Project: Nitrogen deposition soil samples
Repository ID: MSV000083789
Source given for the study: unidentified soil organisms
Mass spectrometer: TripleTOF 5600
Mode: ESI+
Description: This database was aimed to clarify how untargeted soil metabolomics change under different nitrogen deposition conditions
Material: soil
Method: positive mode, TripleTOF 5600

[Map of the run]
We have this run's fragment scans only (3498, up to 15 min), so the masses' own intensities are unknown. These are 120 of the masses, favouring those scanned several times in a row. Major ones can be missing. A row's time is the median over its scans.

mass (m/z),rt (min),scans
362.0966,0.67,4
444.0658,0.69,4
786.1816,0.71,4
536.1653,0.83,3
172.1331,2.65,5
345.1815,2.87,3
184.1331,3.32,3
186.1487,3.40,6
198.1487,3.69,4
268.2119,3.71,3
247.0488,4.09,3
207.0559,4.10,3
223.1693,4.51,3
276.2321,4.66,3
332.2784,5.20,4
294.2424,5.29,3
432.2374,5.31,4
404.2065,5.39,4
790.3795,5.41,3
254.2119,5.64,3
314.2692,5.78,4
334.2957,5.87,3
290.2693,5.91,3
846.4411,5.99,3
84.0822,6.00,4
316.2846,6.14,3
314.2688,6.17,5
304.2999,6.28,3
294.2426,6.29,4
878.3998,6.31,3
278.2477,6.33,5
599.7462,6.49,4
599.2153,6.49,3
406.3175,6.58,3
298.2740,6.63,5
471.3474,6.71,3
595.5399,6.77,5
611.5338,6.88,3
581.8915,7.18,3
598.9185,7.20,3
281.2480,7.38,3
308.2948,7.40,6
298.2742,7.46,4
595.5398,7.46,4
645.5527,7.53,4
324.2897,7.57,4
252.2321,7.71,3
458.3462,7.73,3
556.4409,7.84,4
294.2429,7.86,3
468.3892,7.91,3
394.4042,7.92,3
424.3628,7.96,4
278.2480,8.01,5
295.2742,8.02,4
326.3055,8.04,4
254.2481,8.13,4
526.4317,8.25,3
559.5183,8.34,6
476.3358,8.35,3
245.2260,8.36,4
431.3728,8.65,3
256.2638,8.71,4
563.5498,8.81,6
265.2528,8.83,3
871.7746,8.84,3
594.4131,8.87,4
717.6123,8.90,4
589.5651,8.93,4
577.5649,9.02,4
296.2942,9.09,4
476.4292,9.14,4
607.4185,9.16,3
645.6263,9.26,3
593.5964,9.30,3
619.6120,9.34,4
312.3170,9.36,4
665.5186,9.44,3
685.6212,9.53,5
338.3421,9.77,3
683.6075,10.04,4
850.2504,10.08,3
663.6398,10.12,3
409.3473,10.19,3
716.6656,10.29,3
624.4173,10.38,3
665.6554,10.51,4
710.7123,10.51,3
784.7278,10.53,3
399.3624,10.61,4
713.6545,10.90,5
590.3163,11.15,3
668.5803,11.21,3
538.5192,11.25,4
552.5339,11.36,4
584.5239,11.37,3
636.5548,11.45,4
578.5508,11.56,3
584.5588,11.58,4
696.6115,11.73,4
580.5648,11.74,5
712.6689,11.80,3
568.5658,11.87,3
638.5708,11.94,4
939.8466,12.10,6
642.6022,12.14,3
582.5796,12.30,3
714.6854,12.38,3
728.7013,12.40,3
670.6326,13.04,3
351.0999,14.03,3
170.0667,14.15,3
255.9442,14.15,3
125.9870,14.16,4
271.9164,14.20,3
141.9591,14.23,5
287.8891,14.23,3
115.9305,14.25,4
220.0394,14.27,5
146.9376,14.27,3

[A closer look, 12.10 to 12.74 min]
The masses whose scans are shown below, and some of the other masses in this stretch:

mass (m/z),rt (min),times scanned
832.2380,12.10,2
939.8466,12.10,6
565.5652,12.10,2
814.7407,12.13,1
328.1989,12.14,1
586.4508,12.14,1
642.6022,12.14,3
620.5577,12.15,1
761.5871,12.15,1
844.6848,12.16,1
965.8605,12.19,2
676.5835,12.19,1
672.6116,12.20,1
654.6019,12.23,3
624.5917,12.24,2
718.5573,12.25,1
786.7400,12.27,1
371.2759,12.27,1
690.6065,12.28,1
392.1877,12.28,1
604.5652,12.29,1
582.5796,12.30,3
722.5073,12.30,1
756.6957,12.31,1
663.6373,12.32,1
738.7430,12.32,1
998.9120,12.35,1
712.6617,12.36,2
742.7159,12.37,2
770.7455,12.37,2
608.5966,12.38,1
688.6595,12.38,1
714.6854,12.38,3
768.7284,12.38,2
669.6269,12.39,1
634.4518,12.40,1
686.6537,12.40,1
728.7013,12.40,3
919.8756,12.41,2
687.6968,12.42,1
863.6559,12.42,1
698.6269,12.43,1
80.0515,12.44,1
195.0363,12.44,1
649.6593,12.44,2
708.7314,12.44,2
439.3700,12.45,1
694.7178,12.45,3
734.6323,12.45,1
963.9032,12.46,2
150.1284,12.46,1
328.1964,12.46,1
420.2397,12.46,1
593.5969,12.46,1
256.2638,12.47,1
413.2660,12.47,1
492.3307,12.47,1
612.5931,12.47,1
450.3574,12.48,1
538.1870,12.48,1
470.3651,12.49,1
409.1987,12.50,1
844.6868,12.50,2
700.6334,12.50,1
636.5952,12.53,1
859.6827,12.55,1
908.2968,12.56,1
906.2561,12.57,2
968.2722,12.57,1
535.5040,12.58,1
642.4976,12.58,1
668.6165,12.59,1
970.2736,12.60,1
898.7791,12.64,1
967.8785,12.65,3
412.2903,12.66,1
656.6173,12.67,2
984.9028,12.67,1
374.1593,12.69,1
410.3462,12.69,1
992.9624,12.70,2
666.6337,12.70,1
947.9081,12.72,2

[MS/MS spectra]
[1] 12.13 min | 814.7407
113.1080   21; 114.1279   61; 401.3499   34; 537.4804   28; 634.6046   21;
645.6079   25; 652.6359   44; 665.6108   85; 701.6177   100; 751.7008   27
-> Small ions: 114.1279 C7H16N+, 113.1080 C6H13N2+.

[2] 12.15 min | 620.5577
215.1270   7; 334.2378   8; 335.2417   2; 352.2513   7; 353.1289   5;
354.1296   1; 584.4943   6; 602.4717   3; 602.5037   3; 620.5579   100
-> Ion formula C37H75NNaO4+; adduct and structure open. Another ion of the same compound would help confirm this.

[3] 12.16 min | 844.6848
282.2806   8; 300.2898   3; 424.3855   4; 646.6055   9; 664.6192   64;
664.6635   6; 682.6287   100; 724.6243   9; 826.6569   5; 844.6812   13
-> Likely formula C48H93NO10 ([M+H]+, ion C48H94NO10+).
Peak formulas, by exact mass:
- 282.2806 = C18H36NO+
- 664.6192 = C42H82NO4+
- 664.6635 = C43H86NO3+
- 682.6287 = C42H84NO5+
- 724.6243 = C47H82NO4+
- 844.6812 = C48H94NO10+ (precursor)

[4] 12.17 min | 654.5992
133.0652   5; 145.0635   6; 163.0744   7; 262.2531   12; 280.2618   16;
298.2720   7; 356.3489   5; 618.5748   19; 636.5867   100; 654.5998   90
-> Likely formula C40H79NO5 ([M+H]+, ion C40H80NO5+). Class: Sphingolipids.
Peak formulas, by exact mass:
- 133.0652 = C9H9O+
- 145.0635 = C10H9O+
- 163.0744 = C10H11O2+
- 262.2531 = C18H32N+
- 280.2618 = C18H34NO+
- 298.2720 = C18H36NO2+
- 356.3489 = C22H46NO2+
- 636.5867 = C40H78NO4+ (H2O lost)
- 654.5998 = C40H80NO5+ (precursor)

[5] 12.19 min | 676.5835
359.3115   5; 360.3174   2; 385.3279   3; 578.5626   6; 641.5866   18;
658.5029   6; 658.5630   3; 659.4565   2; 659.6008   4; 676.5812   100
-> Comes out with scan 4, and together they fit one molecule, C40H79NO5, as [M+H]+ there and [M+Na]+ here. So this ion is probably C40H79NNaO5+.

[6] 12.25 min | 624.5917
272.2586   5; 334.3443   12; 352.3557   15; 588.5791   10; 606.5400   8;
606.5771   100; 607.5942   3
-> Tentatively the lipid Cer 39:1;O3 (C39H77NO4, [M+H]+).
Peak formulas, by exact mass:
- 272.2586 = C16H34NO2+
- 334.3443 = C23H44N+
- 352.3557 = C23H46NO+
- 606.5771 = C39H76NO3+ (H2O lost)

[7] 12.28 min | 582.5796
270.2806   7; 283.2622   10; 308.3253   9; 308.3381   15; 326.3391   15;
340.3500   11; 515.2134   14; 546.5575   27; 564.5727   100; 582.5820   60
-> Tentatively the lipid Cer 37:0;O2 (C37H75NO3, [M+H]+).
Peak formulas, by exact mass:
- 270.2806 = C17H36NO+
- 283.2622 = C18H35O2+
- 326.3391 = C21H44NO+
- 546.5575 = C37H72NO+ (2 H2O lost)
- 564.5727 = C37H74NO2+ (H2O lost)
- 582.5820 = C37H76NO3+ (precursor)

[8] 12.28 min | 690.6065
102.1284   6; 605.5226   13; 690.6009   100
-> Tentative composition C41H81NNaO5+. Another ion of the same compound would help confirm this.
Peak formulas, by exact mass:
- 102.1284 = C6H16N+
- 690.6009 = C41H81NNaO5+ (precursor)

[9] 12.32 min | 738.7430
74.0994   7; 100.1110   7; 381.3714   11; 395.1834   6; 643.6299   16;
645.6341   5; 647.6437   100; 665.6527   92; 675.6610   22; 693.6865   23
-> Tentative formulas, best first: C51H96NO+ 0.09. Mass differences fit C2H7N to 693.6865. Small ions: 100.1110 C6H14N+.

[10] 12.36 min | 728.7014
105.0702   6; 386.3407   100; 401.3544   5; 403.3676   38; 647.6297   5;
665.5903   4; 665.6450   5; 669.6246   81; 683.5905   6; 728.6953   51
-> Tentative formulas, best first: C47H90N3O2+ 0.46. Mass differences fit C3H9N to 669.6246. Small ions: 105.0702 C8H9+.

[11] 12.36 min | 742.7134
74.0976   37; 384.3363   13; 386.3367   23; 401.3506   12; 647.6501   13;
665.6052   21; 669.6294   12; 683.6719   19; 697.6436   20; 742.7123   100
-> Small ions: 74.0976 C4H12N+.

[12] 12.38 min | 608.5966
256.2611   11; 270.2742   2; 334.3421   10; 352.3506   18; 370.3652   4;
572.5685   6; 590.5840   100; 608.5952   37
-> Tentatively the lipid Cer 39:1;O2 (C39H77NO3, [M+H]+).
Peak formulas, by exact mass:
- 256.2611 = C16H34NO+
- 590.5840 = C39H76NO2+ (H2O lost)
- 608.5952 = C39H78NO3+ (precursor)

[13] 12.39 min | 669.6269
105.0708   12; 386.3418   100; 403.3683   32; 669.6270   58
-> Tentatively CCCCCCCCCCCCCCCCCC(=O)NCc1cccc(CNC(=O)CCCCCCCCCCCCCCCCC)c1 or a related isomer (C44H80N2O2, [M+H]+).
Peak formulas, by exact mass:
- 105.0708 = C8H9+
- 386.3418 = C26H44NO+
- 403.3683 = C26H47N2O+
- 669.6270 = C44H81N2O2+ (precursor)

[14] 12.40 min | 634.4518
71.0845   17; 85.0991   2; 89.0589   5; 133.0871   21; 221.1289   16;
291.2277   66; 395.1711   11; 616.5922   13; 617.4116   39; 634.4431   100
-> Small ions: 89.0589 C4H9O2+, 71.0845 C5H11+.

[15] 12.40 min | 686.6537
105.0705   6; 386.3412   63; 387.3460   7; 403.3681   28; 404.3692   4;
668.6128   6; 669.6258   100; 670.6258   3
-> Elutes with scan 13, and the two masses fit one molecule, C44H80N2O2, as [M+H]+ there and [M+NH4]+ here. The ion is then C44H84N3O2+.
Ranked candidates for C44H80N2O2 [M+NH4]+:
- 0.48 CCCCCCCCCCCCCCCCCC(=O)NCc1cccc(CNC(=O)CCCCCCCCCCCCCCCCC)c1
- 0.03 CCCCCCCCCCCCCCCCCC(=O)NCc1ccc(CNC(=O)CCCCCCCCCCCCCCCCC)cc1
- 0.49 not listed
Peak formulas, by exact mass:
- 105.0705 = C8H9+
- 386.3412 = C26H44NO+
- 403.3681 = C26H47N2O+
- 669.6258 = C44H81N2O2+ (NH3 lost)

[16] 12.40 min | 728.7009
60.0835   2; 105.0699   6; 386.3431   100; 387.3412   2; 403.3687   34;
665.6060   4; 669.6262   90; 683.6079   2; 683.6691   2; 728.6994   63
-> Tentative formulas, best first: C47H90N3O2+ 0.15. Mass differences fit C3H9N to 669.6262. Small ions: 105.0699 C8H9+.

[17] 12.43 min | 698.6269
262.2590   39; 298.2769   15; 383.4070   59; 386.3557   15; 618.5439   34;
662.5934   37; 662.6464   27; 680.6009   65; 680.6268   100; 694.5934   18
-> Tentative composition C42H84NO6+.

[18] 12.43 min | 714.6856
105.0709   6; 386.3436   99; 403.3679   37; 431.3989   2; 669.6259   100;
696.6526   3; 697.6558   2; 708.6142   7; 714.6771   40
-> Tentative formulas, best first: C46H88N3O2+ 0.56. Assuming C46H88N3O2+: assigned ions: 669.6259 C44H81N2O2+, 403.3679 C26H47N2O+, 386.3436 C26H44NO+, 105.0709 C8H9+. Mass differences fit C2H7N to 669.6259.

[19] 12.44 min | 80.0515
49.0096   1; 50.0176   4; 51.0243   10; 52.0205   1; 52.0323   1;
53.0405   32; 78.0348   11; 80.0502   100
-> Ion formula C5H6N+; adduct and structure open.

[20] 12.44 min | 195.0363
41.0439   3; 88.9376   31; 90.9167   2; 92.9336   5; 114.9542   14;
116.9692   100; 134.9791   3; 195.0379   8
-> Likely inorganic or metal-containing ion.

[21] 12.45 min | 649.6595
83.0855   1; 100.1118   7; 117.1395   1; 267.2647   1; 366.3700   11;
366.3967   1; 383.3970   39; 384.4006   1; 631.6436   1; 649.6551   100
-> Tentatively N-[6-(octadecanoylamino)hexyl]octadecanamide, CCCCCCCCCCCCCCCCCC(=O)NCCCCCCNC(=O)CCCCCCCCCCCCCCCCC or a related isomer (C42H84N2O2, [M+H]+). Class: Fatty Acyls.
Peak formulas, by exact mass:
- 100.1118 = C6H14N+
- 366.3700 = C24H48NO+
- 383.3970 = C24H51N2O+
- 649.6551 = C42H85N2O2+ (precursor)

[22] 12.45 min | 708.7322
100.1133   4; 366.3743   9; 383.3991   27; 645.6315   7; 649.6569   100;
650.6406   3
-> Tentative formulas, best first: C50H94N+ 0.12. Mass differences fit C3H9N to 649.6569.

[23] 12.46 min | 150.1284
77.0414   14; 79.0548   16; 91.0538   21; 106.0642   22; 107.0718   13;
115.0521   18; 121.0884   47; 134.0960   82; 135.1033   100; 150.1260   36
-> Ion formula C10H16N+; adduct and structure open.
Peak formulas, by exact mass:
- 79.0548 = C6H7+ (C4H9N lost)
- 91.0538 = C7H7+ (C3H9N lost)
- 106.0642 = C7H8N+ (C3H8 lost)
- 134.0960 = C9H12N+ (CH4 lost)
- 150.1260 = C10H16N+ (precursor)

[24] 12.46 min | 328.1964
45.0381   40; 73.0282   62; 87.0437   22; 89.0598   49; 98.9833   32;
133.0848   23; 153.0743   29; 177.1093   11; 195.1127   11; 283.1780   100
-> Small ions: 89.0598 C4H9O2+, 87.0437 C4H7O2+, 73.0282 C3H5O2+. Possible markers: 89.0598 (polyethylene glycol unit).

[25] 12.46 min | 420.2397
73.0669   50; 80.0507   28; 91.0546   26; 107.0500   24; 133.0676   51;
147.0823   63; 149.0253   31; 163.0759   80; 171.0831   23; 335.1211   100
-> Small ions: 91.0546 C7H7+, 80.0507 C5H6N+. Possible markers: 91.0546 (benzyl or tropylium).

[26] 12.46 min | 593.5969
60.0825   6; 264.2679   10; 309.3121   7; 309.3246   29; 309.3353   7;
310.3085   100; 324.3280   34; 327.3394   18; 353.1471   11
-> [M+H]+ of C38H76N2O2; probably CCCCCCCCCCCCCCCCCC(=O)NCCNC(=O)CCCCCCCCCCCCCCCCC or a near isomer.
Peak formulas, by exact mass:
- 264.2679 = C18H34N+
- 309.3246 = C20H41N2+
- 310.3085 = C20H40NO+
- 324.3280 = C21H42NO+
- 327.3394 = C20H43N2O+

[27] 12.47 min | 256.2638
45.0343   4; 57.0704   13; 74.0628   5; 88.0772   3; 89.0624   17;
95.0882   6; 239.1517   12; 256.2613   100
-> Ion formula C16H34NO+; adduct and structure open. This scan alone may not settle the call.

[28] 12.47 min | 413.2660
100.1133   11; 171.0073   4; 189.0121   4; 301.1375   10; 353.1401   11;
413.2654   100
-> Ion formula C24H38NaO4+; adduct and structure open.

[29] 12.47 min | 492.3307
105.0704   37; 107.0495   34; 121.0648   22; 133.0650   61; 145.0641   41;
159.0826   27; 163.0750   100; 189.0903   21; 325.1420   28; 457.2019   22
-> Small ions: 105.0704 C8H9+.

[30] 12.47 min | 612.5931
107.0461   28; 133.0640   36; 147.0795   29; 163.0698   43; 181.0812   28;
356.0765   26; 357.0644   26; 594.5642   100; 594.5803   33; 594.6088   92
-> Tentative composition C38H78NO4+. Some main peaks are unassigned, so the spectrum may be mixed.

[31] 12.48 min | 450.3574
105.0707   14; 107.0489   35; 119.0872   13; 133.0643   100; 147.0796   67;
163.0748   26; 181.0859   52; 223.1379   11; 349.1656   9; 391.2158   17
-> Tentative composition C27H48NO4+.
Peak formulas, by exact mass:
- 105.0707 = C8H9+
- 107.0489 = C7H7O+
- 133.0643 = C9H9O+
- 147.0796 = C10H11O+
- 163.0748 = C10H11O2+
- 181.0859 = C10H13O3+

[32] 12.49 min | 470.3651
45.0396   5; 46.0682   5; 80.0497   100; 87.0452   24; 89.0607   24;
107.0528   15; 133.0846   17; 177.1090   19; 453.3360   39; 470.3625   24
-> Mass differences fit NH3 to 453.3360. Small ions: 89.0607 C4H9O2+, 87.0452 C4H7O2+, 80.0497 C5H6N+. Possible markers: 89.0607 (polyethylene glycol unit).

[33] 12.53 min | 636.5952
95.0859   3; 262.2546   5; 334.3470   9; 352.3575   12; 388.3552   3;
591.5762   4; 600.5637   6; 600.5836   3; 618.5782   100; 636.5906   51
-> Likely formula C40H77NO4 ([M+H]+, ion C40H78NO4+). Class: Sphingolipids.
Peak formulas, by exact mass:
- 262.2546 = C18H32N+
- 334.3470 = C23H44N+
- 352.3575 = C23H46NO+
- 591.5762 = C39H75O3+ (CH3NO lost)
- 618.5782 = C40H76NO3+ (H2O lost)
- 636.5906 = C40H78NO4+ (precursor)

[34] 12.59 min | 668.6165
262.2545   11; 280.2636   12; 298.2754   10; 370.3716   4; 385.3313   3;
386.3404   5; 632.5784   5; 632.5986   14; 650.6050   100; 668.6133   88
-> Ion formula C41H82NO5+; adduct and structure open.
Peak formulas, by exact mass:
- 262.2545 = C18H32N+
- 280.2636 = C18H34NO+
- 298.2754 = C18H36NO2+
- 632.5986 = C41H78NO3+ (2 H2O lost)
- 650.6050 = C41H80NO4+ (H2O lost)
- 668.6133 = C41H82NO5+ (precursor)

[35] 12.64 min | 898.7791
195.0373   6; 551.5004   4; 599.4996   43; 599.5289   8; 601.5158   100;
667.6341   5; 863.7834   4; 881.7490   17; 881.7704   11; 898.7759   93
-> [M+NH4]+ of C57H100O6. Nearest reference: TG 54:5; the fit is partial.
Peak formulas, by exact mass:
- 599.4996 = C39H67O4+
- 601.5158 = C39H69O4+
- 898.7759 = C57H104NO6+ (precursor)

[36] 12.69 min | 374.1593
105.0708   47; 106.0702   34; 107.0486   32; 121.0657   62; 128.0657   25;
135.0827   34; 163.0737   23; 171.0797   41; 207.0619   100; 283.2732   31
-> Likely formula C20H23NO6 ([M+H]+, ion C20H24NO6+).

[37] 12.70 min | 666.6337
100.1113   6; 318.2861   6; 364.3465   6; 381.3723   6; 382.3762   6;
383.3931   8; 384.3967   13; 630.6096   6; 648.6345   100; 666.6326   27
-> Tentatively the lipid Cer 42:1;O3 (C42H83NO4, [M+H]+).
Peak formulas, by exact mass:
- 100.1113 = C6H14N+
- 381.3723 = C25H49O2+
- 648.6345 = C42H82NO3+ (H2O lost)
- 666.6326 = C42H84NO4+ (precursor)

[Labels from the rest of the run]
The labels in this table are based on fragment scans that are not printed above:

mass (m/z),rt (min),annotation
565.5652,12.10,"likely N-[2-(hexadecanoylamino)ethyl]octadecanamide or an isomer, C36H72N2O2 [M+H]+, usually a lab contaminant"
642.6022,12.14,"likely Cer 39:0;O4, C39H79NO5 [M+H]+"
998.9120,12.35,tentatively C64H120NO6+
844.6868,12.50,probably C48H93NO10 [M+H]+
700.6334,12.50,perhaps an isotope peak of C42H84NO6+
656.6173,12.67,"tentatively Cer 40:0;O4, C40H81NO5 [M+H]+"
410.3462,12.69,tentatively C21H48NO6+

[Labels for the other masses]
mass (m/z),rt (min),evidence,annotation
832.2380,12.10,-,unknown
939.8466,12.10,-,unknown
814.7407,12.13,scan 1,unknown
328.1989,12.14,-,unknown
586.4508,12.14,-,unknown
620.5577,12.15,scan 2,probably C37H75NNaO4+
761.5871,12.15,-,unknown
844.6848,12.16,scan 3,probably C48H93NO10 [M+H]+
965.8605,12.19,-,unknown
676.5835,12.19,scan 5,probably C40H79NNaO5+
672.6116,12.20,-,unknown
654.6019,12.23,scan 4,probably C40H79NO5 [M+H]+
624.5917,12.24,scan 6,"tentatively Cer 39:1;O3, C39H77NO4 [M+H]+"
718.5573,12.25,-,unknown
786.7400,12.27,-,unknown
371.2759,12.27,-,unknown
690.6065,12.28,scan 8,tentatively C41H81NNaO5+
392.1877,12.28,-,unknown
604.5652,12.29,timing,probably [M+Na]+ of the molecule that gives 582.5796 (tentatively Cer 37:0;O2)
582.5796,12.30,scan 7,"tentatively Cer 37:0;O2, C37H75NO3 [M+H]+"
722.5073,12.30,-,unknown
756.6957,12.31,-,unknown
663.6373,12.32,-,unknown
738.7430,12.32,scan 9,unknown
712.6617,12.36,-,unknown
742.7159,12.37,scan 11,unknown
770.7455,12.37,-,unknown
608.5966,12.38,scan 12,"tentatively Cer 39:1;O2, C39H77NO3 [M+H]+"
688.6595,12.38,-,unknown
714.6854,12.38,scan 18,unknown
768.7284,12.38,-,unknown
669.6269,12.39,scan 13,"tentatively CCCCCCCCCCCCCCCCCC(=O)NCc1cccc(CNC(=O)CCCCCCCCCCCCCCCCC)c1 or an isomer, C44H80N2O2 [M+H]+, usually a lab contaminant"
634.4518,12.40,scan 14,unknown
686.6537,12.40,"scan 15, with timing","probably [M+NH4]+ of the molecule that gives 669.6269 (C44H80N2O2), usually a lab contaminant"
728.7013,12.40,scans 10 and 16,unknown
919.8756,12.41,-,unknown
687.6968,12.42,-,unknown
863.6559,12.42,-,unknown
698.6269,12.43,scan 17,tentatively C42H84NO6+
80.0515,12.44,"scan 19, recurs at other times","probably C5H6N+ (perhaps background, or a peak's tail)"
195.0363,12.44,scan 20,probably an inorganic or metal-containing ion
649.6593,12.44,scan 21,"tentatively N-[6-(octadecanoylamino)hexyl]octadecanamide or an isomer, C42H84N2O2 [M+H]+, usually a lab contaminant"
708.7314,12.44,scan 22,unknown
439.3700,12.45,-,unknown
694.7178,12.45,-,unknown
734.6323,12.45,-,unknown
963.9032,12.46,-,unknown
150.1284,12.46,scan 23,C10H16N+
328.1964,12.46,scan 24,unknown
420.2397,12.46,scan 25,unknown
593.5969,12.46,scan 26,"likely CCCCCCCCCCCCCCCCCC(=O)NCCNC(=O)CCCCCCCCCCCCCCCCC or an isomer, C38H76N2O2 [M+H]+, usually a lab contaminant"
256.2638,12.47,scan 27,probably C16H34NO+
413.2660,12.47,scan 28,probably C24H38NaO4+
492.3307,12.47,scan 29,unknown
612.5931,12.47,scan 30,tentatively C38H78NO4+ (the spectrum may be mixed)
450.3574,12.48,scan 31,tentatively C27H48NO4+
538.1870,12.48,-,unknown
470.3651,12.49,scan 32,unknown
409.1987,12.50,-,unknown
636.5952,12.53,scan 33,probably C40H77NO4 [M+H]+
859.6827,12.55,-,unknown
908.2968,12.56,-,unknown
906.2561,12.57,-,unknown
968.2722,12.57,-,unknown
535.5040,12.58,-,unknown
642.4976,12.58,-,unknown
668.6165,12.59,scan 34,C41H82NO5+
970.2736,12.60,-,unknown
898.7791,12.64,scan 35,"tentatively TG 54:5 or an isomer, C57H100O6 [M+NH4]+"
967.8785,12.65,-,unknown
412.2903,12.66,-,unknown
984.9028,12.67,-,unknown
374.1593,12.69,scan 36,probably C20H23NO6 [M+H]+
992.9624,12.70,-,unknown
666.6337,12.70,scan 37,"tentatively Cer 42:1;O3, C42H83NO4 [M+H]+"
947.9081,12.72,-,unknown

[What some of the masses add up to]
- At 12.30 min, 2 masses probably come from one molecule, tentatively Cer 37:0;O2 (C37H75NO3): 582.5796 [M+H]+ and 604.5652 [M+Na]+.
- At 12.39 min, 2 masses probably come from one molecule, tentatively CCCCCCCCCCCCCCCCCC(=O)NCc1cccc(CNC(=O)CCCCCCCCCCCCCCCCC)c1 or an isomer (C44H80N2O2), usually a lab contaminant: 669.6269 [M+H]+ and 686.6537 [M+NH4]+.